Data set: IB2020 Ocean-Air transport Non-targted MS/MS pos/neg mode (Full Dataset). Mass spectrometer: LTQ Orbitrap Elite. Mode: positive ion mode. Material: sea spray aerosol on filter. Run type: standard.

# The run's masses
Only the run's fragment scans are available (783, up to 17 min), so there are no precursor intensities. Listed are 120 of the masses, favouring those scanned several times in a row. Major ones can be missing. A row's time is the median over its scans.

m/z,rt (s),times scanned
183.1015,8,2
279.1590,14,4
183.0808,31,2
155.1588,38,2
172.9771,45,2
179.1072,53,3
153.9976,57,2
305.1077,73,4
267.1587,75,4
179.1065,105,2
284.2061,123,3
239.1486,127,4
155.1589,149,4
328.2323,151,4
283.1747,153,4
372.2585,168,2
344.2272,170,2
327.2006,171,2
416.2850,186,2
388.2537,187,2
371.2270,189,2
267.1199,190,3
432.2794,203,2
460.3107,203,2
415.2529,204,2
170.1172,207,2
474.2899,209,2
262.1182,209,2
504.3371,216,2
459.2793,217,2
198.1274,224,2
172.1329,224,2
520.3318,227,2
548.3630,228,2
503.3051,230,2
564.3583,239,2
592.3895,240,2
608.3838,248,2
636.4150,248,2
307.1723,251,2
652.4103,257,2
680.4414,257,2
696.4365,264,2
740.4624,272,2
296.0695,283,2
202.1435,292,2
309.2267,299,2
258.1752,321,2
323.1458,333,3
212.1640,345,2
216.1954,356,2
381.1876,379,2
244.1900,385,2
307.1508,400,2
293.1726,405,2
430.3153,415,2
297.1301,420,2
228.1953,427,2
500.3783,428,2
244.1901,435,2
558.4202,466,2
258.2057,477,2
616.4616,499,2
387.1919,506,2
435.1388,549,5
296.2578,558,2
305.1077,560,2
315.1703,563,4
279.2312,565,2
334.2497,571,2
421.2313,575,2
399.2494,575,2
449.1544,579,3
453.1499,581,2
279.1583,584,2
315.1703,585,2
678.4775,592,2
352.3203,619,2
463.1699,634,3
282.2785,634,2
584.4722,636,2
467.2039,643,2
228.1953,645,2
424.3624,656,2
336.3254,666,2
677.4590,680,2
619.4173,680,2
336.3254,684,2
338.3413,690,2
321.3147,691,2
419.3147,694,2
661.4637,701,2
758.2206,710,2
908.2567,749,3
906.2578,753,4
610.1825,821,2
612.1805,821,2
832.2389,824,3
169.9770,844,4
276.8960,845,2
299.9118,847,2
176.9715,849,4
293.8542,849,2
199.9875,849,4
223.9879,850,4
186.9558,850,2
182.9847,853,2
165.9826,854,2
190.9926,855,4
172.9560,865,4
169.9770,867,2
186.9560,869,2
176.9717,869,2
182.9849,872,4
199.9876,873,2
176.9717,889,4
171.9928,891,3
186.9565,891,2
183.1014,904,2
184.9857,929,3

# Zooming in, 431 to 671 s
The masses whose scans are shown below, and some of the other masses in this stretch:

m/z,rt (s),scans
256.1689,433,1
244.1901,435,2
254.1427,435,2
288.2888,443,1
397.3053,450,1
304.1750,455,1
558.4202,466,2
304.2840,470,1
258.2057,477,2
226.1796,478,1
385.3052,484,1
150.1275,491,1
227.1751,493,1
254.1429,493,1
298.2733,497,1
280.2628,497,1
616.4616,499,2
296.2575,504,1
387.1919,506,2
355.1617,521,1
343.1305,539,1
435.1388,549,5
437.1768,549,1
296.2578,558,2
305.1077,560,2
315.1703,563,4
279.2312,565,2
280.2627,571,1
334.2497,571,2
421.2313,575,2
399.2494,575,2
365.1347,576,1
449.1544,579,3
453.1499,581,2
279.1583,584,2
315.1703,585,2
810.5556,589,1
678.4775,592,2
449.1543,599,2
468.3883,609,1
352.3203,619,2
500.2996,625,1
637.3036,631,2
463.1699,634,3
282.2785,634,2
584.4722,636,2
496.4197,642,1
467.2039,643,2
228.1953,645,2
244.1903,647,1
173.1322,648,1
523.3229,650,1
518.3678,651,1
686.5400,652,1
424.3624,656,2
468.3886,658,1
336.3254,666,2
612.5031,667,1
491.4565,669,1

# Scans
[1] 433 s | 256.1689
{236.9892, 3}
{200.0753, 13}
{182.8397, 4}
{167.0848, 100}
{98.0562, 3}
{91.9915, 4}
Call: Composition C17H22NO+; not identified further. Class: Benzene and substituted derivatives. A better scan would help confirm this.
Peak formulas, by exact mass:
  m/z 167.0848 C13H11+ (C4H11NO lost)

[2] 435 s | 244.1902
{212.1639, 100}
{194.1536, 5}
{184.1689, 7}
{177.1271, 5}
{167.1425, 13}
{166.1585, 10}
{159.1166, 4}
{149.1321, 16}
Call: C13H26NO3+; most likely C13H25NO3 as [M+H]+. No structure assigned. Class: Fatty Acyls.
Peak formulas, by exact mass:
  m/z 212.1639 C12H22NO2+ (CH4O lost)
  m/z 194.1536 C12H20NO+
  m/z 184.1689 C11H22NO+ (C2H4O2 lost)
  m/z 177.1271 C12H17O+
  m/z 167.1425 C11H19O+ (C2H7NO2 lost)
  m/z 166.1585 C11H20N+ (C2H6O3 lost)
  m/z 149.1321 C11H17+

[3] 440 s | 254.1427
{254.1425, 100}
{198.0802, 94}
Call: Best structure, with high confidence: Irgarol, CSc1nc(NC2CC2)nc(NC(C)(C)C)n1 (C11H19N5S, [M+H]+). Class: Triazines.
Peak formulas, by exact mass:
  m/z 254.1425 precursor
  m/z 198.0802 C7H12N5S+ (*Nc1nc(NC2CC2)nc(SC)n1)
Possible structures for C11H19N5S [M+H]+ (probability):
  0.96 Irgarol, CSc1nc(NC2CC2)nc(NC(C)(C)C)n1
  0.04 something else

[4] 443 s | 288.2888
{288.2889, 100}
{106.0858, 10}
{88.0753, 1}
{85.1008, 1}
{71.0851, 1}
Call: Composition C17H38NO2+; not identified further.
Peak formulas, by exact mass:
  m/z 288.2889 precursor
  m/z 85.1008 C6H13+
  m/z 71.0851 C5H11+

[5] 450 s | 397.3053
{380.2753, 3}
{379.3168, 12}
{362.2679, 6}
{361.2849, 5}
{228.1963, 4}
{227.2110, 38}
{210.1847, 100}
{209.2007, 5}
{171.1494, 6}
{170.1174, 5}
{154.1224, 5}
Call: Composition C22H41N2O4+; not identified further.
Peak formulas, by exact mass:
  m/z 362.2679 C22H36NO3+ (H2O + NH3 lost)
  m/z 361.2849 C22H37N2O2+ (2 H2O lost)
  m/z 227.2110 C13H27N2O+ (C9H14O3 lost)
  m/z 210.1847 C13H24NO+ (C9H17NO3 lost)
  m/z 209.2007 C13H25N2+ (C9H16O4 lost)
  m/z 171.1494 C9H19N2O+
  m/z 170.1174 C9H16NO2+
  m/z 154.1224 C9H16NO+

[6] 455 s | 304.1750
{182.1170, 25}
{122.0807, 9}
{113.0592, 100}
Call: Composition C14H26NO6+; not identified further.
Peak formulas, by exact mass:
  m/z 182.1170 C10H16NO2+ (C4H10O4 lost)
  m/z 113.0592 C6H9O2+ (C8H17NO4 lost)

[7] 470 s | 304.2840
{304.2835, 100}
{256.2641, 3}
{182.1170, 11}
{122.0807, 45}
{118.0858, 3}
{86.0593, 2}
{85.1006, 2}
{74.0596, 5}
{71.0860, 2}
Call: Composition C17H38NO3+; not identified further.
Peak formulas, by exact mass:
  m/z 304.2835 precursor
  m/z 122.0807 C4H12NO3+ (C13H26 lost)
  m/z 118.0858 C5H12NO2+ (C12H26O lost)
  m/z 86.0593 C4H8NO+
  m/z 85.1006 C6H13+
  m/z 74.0596 C3H8NO+
  m/z 71.0860 C5H11+
Possible structures for C17H37NO3 [M+H]+ (probability):
  0.39 N,N-bis(2-hydroxyethyl)tridecan-1-amine oxide, CCCCCCCCCCCCC[N+]([O-])(CCO)CCO
  0.61 something else

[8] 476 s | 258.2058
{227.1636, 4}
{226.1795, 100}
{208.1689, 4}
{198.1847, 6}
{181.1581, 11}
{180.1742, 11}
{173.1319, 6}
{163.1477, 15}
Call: C14H28NO3+; most likely C14H27NO3 as [M+H]+. No structure assigned. Class: Fatty Acyls.
Peak formulas, by exact mass:
  m/z 226.1795 C13H24NO2+ (CH4O lost)
  m/z 198.1847 C12H24NO+ (C2H4O2 lost)
  m/z 181.1581 C12H21O+ (C2H7NO2 lost)
  m/z 180.1742 C12H22N+ (C2H6O3 lost)
  m/z 173.1319 C13H17+
  m/z 163.1477 C12H19+
Possible structures for C14H27NO3 [M+H]+ (probability):
  0.09 COC(=O)CCCCCCCCCCCC(N)=O (in silico)
  0.03 14-amino-14-oxotetradecanoic acid, NC(=O)CCCCCCCCCCCCC(=O)O (in silico)
  0.88 something else

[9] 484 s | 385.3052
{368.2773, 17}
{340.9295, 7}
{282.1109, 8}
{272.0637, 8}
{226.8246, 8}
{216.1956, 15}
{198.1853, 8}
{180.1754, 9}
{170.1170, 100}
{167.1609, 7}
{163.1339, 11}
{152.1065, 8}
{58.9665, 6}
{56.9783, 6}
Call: Composition C21H41N2O4+; not identified further.
Peak formulas, by exact mass:
  m/z 368.2773 C21H38NO4+ (NH3 lost)
  m/z 216.1956 C12H26NO2+ (C9H15NO2 lost)
  m/z 198.1853 C12H24NO+ (C9H17NO3 lost)
  m/z 170.1170 C9H16NO2+
  m/z 152.1065 C9H14NO+

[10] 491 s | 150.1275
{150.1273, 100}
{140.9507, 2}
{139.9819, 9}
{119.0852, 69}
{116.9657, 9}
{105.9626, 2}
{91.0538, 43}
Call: Composition C10H16N+; not identified further. Class: Benzene and substituted derivatives.
Peak formulas, by exact mass:
  m/z 150.1273 precursor
  m/z 119.0852 C9H11+ (CH5N lost)
  m/z 91.0538 C7H7+ (C3H9N lost)

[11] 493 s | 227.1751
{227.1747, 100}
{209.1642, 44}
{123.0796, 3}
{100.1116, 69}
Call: Composition C12H23N2O2+; not identified further.
Peak formulas, by exact mass:
  m/z 227.1747 precursor
  m/z 209.1642 C12H21N2O+ (H2O lost)
  m/z 100.1116 C6H14N+ (C6H9NO2 lost)

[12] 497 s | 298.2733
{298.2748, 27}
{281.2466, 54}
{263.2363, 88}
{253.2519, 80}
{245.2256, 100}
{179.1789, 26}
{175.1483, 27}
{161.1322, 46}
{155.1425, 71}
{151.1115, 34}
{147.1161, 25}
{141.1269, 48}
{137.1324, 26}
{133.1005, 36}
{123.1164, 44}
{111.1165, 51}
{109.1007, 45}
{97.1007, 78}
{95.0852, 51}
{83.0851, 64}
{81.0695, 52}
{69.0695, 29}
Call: Composition C18H36NO2+; not identified further.
Peak formulas, by exact mass:
  m/z 298.2748 precursor
  m/z 281.2466 C18H33O2+ (NH3 lost)
  m/z 263.2363 C18H31O+ (H2O + NH3 lost)
  m/z 253.2519 C17H33O+ (CH3NO lost)
  m/z 245.2256 C18H29+ (2 H2O + NH3 lost)
  m/z 179.1789 C13H23+ (C5H13NO2 lost)
  m/z 161.1322 C12H17+
  m/z 155.1425 C10H19O+ (C8H17NO lost)
  m/z 151.1115 C10H15O+
  m/z 147.1161 C11H15+
  m/z 141.1269 C9H17O+ (C9H19NO lost)
  m/z 137.1324 C10H17+ (C8H19NO2 lost)
  m/z 133.1005 C10H13+
  m/z 123.1164 C9H15+ (C9H21NO2 lost)
  m/z 111.1165 C8H15+ (C10H21NO2 lost)
  m/z 109.1007 C8H13+ (C10H23NO2 lost)
  m/z 97.1007 C7H13+
  m/z 95.0852 C7H11+
  m/z 83.0851 C6H11+
  m/z 81.0695 C6H9+
  m/z 69.0695 C5H9+

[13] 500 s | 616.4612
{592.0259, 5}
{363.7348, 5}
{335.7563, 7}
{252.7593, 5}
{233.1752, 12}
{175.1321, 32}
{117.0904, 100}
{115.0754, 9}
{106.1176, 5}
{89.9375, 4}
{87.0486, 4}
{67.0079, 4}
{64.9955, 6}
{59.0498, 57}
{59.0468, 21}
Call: Composition C30H66NO11+; not identified further. Another ion of the same compound would help confirm this.
Peak formulas, by exact mass:
  m/z 175.1321 C9H19O3+
  m/z 117.0904 C6H13O2+
  m/z 115.0754 C6H11O2+
  m/z 59.0498 C3H7O+

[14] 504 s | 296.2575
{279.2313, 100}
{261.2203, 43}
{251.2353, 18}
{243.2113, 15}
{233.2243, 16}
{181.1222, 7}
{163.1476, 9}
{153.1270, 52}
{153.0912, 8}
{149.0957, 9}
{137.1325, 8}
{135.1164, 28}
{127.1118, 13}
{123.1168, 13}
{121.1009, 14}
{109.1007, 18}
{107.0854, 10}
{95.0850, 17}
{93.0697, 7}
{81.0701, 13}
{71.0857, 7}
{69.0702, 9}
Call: Composition C18H34NO2+; not identified further.
Peak formulas, by exact mass:
  m/z 279.2313 C18H31O2+ (NH3 lost)
  m/z 261.2203 C18H29O+ (H2O + NH3 lost)
  m/z 251.2353 C17H31O+ (CH3NO lost)
  m/z 181.1222 C11H17O2+ (C7H17N lost)
  m/z 163.1476 C12H19+ (C6H15NO2 lost)
  m/z 153.1270 C10H17O+ (C8H17NO lost)
  m/z 153.0912 C9H13O2+ (C9H21N lost)
  m/z 149.0957 C10H13O+
  m/z 137.1325 C10H17+ (C8H17NO2 lost)
  m/z 135.1164 C10H15+ (C8H19NO2 lost)
  m/z 127.1118 C8H15O+ (C10H19NO lost)
  m/z 123.1168 C9H15+ (C9H19NO2 lost)
  m/z 121.1009 C9H13+ (C9H21NO2 lost)
  m/z 109.1007 C8H13+ (C10H21NO2 lost)
  m/z 107.0854 C8H11+ (C10H23NO2 lost)
  m/z 95.0850 C7H11+
  m/z 93.0697 C7H9+
  m/z 81.0701 C6H9+
  m/z 71.0857 C5H11+
  m/z 69.0702 C5H9+

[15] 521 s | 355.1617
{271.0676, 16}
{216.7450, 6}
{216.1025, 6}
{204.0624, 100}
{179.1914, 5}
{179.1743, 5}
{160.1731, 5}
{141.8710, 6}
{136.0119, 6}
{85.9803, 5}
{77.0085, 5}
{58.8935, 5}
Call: Best structure, with high confidence: Isoxaben, CCC(C)(CC)c1cc(NC(=O)c2c(OC)cccc2OC)on1 (C18H24N2O4, [M+Na]+). Class: Benzene and substituted derivatives.
Peak formulas, by exact mass:
  m/z 271.0676 C12H12N2NaO4+ (C6H12 lost)
  m/z 204.0624 C9H11NNaO3+ (C9H13NO lost)
Possible structures for C18H24N2O4 [M+Na]+ (probability):
  0.91 Isoxaben, CCC(C)(CC)c1cc(NC(=O)c2c(OC)cccc2OC)on1
  0.09 something else

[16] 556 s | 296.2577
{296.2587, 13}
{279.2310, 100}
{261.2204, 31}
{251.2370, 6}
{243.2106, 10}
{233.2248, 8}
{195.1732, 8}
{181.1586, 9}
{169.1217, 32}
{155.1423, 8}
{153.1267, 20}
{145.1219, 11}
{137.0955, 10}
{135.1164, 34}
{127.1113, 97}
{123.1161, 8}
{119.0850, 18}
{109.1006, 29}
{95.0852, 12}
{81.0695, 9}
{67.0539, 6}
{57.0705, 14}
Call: Composition C18H34NO2+; not identified further.
Peak formulas, by exact mass:
  m/z 296.2587 precursor
  m/z 279.2310 C18H31O2+ (NH3 lost)
  m/z 261.2204 C18H29O+ (H2O + NH3 lost)
  m/z 251.2370 C17H31O+ (CH3NO lost)
  m/z 243.2106 C18H27+ (2 H2O + NH3 lost)
  m/z 233.2248 C17H29+ (CH5NO2 lost)
  m/z 195.1732 C13H23O+ (C5H11NO lost)
  m/z 181.1586 C12H21O+ (C6H13NO lost)
  m/z 169.1217 C10H17O2+ (C8H17N lost)
  m/z 155.1423 C10H19O+ (C8H15NO lost)
  m/z 153.1267 C10H17O+ (C8H17NO lost)
  m/z 145.1219 C8H17O2+ (C10H17N lost)
  m/z 137.0955 C9H13O+ (C9H21NO lost)
  m/z 135.1164 C10H15+ (C8H19NO2 lost)
  m/z 127.1113 C8H15O+ (C10H19NO lost)
  m/z 123.1161 C9H15+ (C9H19NO2 lost)
  m/z 119.0850 C9H11+
  m/z 109.1006 C8H13+ (C10H21NO2 lost)
  m/z 95.0852 C7H11+
  m/z 81.0695 C6H9+
  m/z 67.0539 C5H7+
  m/z 57.0705 C4H9+

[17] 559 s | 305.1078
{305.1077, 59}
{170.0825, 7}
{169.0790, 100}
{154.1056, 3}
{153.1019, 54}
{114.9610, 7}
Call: Best structure, with high confidence: diazinon, CCOP(=S)(OCC)Oc1cc(C)nc(C(C)C)n1 (C12H21N2O3PS, [M+H]+). Class: Carboxylic acids and derivatives.
Peak formulas, by exact mass:
  m/z 305.1077 precursor
  m/z 169.0790 C8H13N2S+ (C4H9O3P lost)
  m/z 114.9610 H4O3PS+ (C12H18N2 lost)
Possible structures for C12H21N2O3PS [M+H]+ (probability):
  0.93 diazinon, CCOP(=S)(OCC)Oc1cc(C)nc(C(C)C)n1
  0.07 something else

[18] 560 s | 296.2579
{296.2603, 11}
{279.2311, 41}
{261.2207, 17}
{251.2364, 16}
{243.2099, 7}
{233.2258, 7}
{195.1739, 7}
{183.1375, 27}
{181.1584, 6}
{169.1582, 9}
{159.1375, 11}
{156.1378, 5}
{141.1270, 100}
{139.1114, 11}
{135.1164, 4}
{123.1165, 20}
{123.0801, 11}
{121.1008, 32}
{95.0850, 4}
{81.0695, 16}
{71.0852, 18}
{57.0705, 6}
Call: Composition C18H34NO2+; not identified further.
Peak formulas, by exact mass:
  m/z 296.2603 precursor
  m/z 279.2311 C18H31O2+ (NH3 lost)
  m/z 261.2207 C18H29O+ (H2O + NH3 lost)
  m/z 251.2364 C17H31O+ (CH3NO lost)
  m/z 243.2099 C18H27+ (2 H2O + NH3 lost)
  m/z 233.2258 C17H29+ (CH5NO2 lost)
  m/z 195.1739 C13H23O+ (C5H11NO lost)
  m/z 183.1375 C11H19O2+ (C7H15N lost)
  m/z 181.1584 C12H21O+ (C6H13NO lost)
  m/z 169.1582 C11H21O+ (C7H13NO lost)
  m/z 159.1375 C9H19O2+ (C9H15N lost)
  m/z 156.1378 C9H18NO+ (C9H16O lost)
  m/z 141.1270 C9H17O+ (C9H17NO lost)
  m/z 139.1114 C9H15O+ (C9H19NO lost)
  m/z 123.1165 C9H15+ (C9H19NO2 lost)
  m/z 123.0801 C8H11O+ (C10H23NO lost)
  m/z 121.1008 C9H13+ (C9H21NO2 lost)
  m/z 95.0850 C7H11+
  m/z 81.0695 C6H9+
  m/z 71.0852 C5H11+
  m/z 57.0705 C4H9+

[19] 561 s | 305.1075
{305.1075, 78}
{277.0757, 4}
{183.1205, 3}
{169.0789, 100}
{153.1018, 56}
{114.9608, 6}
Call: Best structure, with high confidence: diazinon, CCOP(=S)(OCC)Oc1cc(C)nc(C(C)C)n1 (C12H21N2O3PS, [M+H]+). Class: Carboxylic acids and derivatives.
Peak formulas, by exact mass:
  m/z 305.1075 precursor
  m/z 169.0789 C8H13N2S+ (C4H9O3P lost)
  m/z 114.9608 H4O3PS+ (C12H18N2 lost)
Possible structures for C12H21N2O3PS [M+H]+ (probability):
  0.93 diazinon, CCOP(=S)(OCC)Oc1cc(C)nc(C(C)C)n1
  0.07 something else

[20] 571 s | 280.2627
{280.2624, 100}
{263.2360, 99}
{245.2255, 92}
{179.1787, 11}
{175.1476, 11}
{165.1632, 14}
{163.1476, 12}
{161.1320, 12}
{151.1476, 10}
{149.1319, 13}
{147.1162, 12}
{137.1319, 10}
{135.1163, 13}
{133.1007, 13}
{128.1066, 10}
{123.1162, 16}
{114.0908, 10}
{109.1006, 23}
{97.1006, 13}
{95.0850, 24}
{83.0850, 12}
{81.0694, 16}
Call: Composition C18H34NO+; not identified further.
Peak formulas, by exact mass:
  m/z 280.2624 precursor
  m/z 263.2360 C18H31O+ (NH3 lost)
  m/z 245.2255 C18H29+ (H2O + NH3 lost)
  m/z 179.1787 C13H23+ (C5H11NO lost)
  m/z 165.1632 C12H21+ (C6H13NO lost)
  m/z 163.1476 C12H19+ (C6H15NO lost)
  m/z 151.1476 C11H19+ (C7H15NO lost)
  m/z 149.1319 C11H17+ (C7H17NO lost)
  m/z 147.1162 C11H15+
  m/z 137.1319 C10H17+ (C8H17NO lost)
  m/z 135.1163 C10H15+ (C8H19NO lost)
  m/z 133.1007 C10H13+
  m/z 128.1066 C7H14NO+ (C11H20 lost)
  m/z 123.1162 C9H15+ (C9H19NO lost)
  m/z 114.0908 C6H12NO+ (C12H22 lost)
  m/z 109.1006 C8H13+ (C10H21NO lost)
  m/z 97.1006 C7H13+ (C11H21NO lost)
  m/z 95.0850 C7H11+ (C11H23NO lost)
  m/z 83.0850 C6H11+ (C12H23NO lost)
  m/z 81.0694 C6H9+ (C12H25NO lost)

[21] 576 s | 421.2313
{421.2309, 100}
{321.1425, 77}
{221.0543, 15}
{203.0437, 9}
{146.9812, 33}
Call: C18H39NaO7P+; most likely C18H39O7P as [M+Na]+. No structure assigned. Class: Organic phosphoric acids and derivatives.
Peak formulas, by exact mass:
  m/z 421.2309 precursor
  m/z 321.1425 C12H27NaO6P+ (C6H12O lost)
  m/z 221.0543 C6H15NaO5P+
  m/z 203.0437 C6H13NaO4P+
  m/z 146.9812 C2H5NaO4P+
Possible structures for C18H39O7P [M+Na]+ (probability):
  0.17 Tri(butoxyethyl)phosphate, CCCCOCCOP(=O)(OCCOCCCC)OCCOCCCC
  0.83 something else

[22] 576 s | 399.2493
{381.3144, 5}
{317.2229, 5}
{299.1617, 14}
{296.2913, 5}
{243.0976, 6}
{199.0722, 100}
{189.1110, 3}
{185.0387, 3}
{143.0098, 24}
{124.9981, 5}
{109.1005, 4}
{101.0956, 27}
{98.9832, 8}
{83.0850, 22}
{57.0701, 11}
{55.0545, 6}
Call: Comes out with scan 21, and together they fit one molecule, C18H39O7P, as [M+Na]+ there and [M+H]+ here. C18H39O7P, seen as [M+H]+. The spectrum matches Tri(butoxyethyl)phosphate, CCCCOCCOP(=O)(OCCOCCCC)OCCOCCCC (MSI level 2).
Peak formulas, by exact mass:
  m/z 299.1617 C12H28O6P+ (C6H12O lost)
  m/z 243.0976 C8H20O6P+ (C10H20O lost)
  m/z 199.0722 C6H16O5P+
  m/z 143.0098 C2H8O5P+
  m/z 101.0956 C6H13O+
  m/z 98.9832 H4O4P+
  m/z 83.0850 C6H11+
  m/z 57.0701 C4H9+

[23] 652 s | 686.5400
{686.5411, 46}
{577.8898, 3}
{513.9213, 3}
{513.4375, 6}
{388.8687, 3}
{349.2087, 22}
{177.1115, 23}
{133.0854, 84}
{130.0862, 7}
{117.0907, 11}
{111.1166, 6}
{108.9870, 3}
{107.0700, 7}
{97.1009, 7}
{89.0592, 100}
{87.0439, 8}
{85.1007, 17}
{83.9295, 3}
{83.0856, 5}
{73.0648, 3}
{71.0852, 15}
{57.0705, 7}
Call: Composition C35H76NO11+; not identified further. Class: Organooxygen compounds.
Peak formulas, by exact mass:
  m/z 686.5411 precursor
  m/z 177.1115 C8H17O4+
  m/z 133.0854 C6H13O3+
  m/z 117.0907 C6H13O2+
  m/z 111.1166 C8H15+
  m/z 107.0700 C4H11O3+
  m/z 97.1009 C7H13+
  m/z 89.0592 C4H9O2+
  m/z 87.0439 C4H7O2+
  m/z 85.1007 C6H13+
  m/z 83.0856 C6H11+
  m/z 71.0852 C5H11+
  m/z 57.0705 C4H9+

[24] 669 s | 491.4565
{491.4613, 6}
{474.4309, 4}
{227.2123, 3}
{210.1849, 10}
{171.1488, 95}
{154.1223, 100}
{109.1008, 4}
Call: Composition C31H59N2O2+; not identified further.
Peak formulas, by exact mass:
  m/z 210.1849 C13H24NO+
  m/z 171.1488 C9H19N2O+
  m/z 154.1223 C9H16NO+
  m/z 109.1008 C8H13+

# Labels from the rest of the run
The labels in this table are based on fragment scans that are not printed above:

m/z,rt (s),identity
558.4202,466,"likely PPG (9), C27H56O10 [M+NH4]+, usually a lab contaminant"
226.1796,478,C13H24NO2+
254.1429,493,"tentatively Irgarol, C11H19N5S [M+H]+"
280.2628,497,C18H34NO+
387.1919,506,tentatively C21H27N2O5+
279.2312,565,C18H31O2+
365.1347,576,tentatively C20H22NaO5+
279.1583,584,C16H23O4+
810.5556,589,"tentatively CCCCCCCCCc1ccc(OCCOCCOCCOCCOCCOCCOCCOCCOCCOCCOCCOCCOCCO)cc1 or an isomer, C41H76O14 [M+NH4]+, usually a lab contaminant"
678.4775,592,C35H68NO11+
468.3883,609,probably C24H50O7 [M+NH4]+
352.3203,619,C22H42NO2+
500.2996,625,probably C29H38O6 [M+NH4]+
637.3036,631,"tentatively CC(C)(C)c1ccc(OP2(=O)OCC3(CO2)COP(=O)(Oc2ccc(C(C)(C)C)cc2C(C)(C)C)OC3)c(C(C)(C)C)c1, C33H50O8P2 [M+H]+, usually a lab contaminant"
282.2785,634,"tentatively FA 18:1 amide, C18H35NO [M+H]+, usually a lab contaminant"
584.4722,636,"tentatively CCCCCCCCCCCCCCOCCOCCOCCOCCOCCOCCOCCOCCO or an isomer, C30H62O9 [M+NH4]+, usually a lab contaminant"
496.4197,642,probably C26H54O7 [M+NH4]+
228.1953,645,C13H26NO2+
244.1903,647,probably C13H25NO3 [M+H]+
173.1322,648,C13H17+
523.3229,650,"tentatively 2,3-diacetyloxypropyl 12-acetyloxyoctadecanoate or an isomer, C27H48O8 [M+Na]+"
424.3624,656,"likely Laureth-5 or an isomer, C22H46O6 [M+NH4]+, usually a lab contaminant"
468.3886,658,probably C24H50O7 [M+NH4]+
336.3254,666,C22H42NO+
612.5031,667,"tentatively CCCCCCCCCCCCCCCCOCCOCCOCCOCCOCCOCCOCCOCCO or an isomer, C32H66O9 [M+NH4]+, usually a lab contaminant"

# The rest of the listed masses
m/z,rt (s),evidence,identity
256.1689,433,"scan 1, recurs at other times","probably C17H22NO+ (perhaps background, or a peak's tail)"
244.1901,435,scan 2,probably C13H25NO3 [M+H]+
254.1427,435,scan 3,"Irgarol, C11H19N5S [M+H]+"
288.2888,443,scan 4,C17H38NO2+
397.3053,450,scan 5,C22H41N2O4+
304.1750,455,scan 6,C14H26NO6+
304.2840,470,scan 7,C17H38NO3+
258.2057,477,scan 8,probably C14H27NO3 [M+H]+
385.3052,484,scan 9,C21H41N2O4+
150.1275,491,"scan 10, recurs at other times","C10H16N+ (perhaps background, or a peak's tail)"
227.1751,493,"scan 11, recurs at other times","C12H23N2O2+ (perhaps background, or a peak's tail)"
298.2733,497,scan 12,C18H36NO2+
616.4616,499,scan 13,probably C30H66NO11+
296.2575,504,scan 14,C18H34NO2+
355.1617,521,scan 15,"Isoxaben, C18H24N2O4 [M+Na]+"
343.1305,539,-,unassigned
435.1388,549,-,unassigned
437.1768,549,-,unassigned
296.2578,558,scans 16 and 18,C18H34NO2+
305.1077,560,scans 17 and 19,"diazinon, C12H21N2O3PS [M+H]+"
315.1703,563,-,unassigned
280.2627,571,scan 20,C18H34NO+
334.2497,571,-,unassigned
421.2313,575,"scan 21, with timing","probably [M+Na]+ of the molecule that gives 399.2494 (putatively Tri(butoxyethyl)phosphate), usually a lab contaminant"
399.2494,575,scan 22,"putatively Tri(butoxyethyl)phosphate, C18H39O7P [M+H]+, usually a lab contaminant"
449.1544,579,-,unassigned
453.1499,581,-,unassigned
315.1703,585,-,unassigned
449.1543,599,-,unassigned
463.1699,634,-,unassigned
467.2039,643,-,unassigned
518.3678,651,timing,probably [M+NH4]+ of the molecule that gives 523.3229 (C27H48O8)
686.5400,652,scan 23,C35H76NO11+
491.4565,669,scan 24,C31H59N2O2+

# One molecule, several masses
- At 575 s, 2 masses probably come from one molecule, putatively Tri(butoxyethyl)phosphate (C18H39O7P), usually a lab contaminant: 399.2494 [M+H]+ and 421.2313 [M+Na]+.
- At 650 s, 2 masses probably come from one molecule, tentatively 2,3-diacetyloxypropyl 12-acetyloxyoctadecanoate or an isomer (C27H48O8): 523.3229 [M+Na]+ and 518.3678 [M+NH4]+.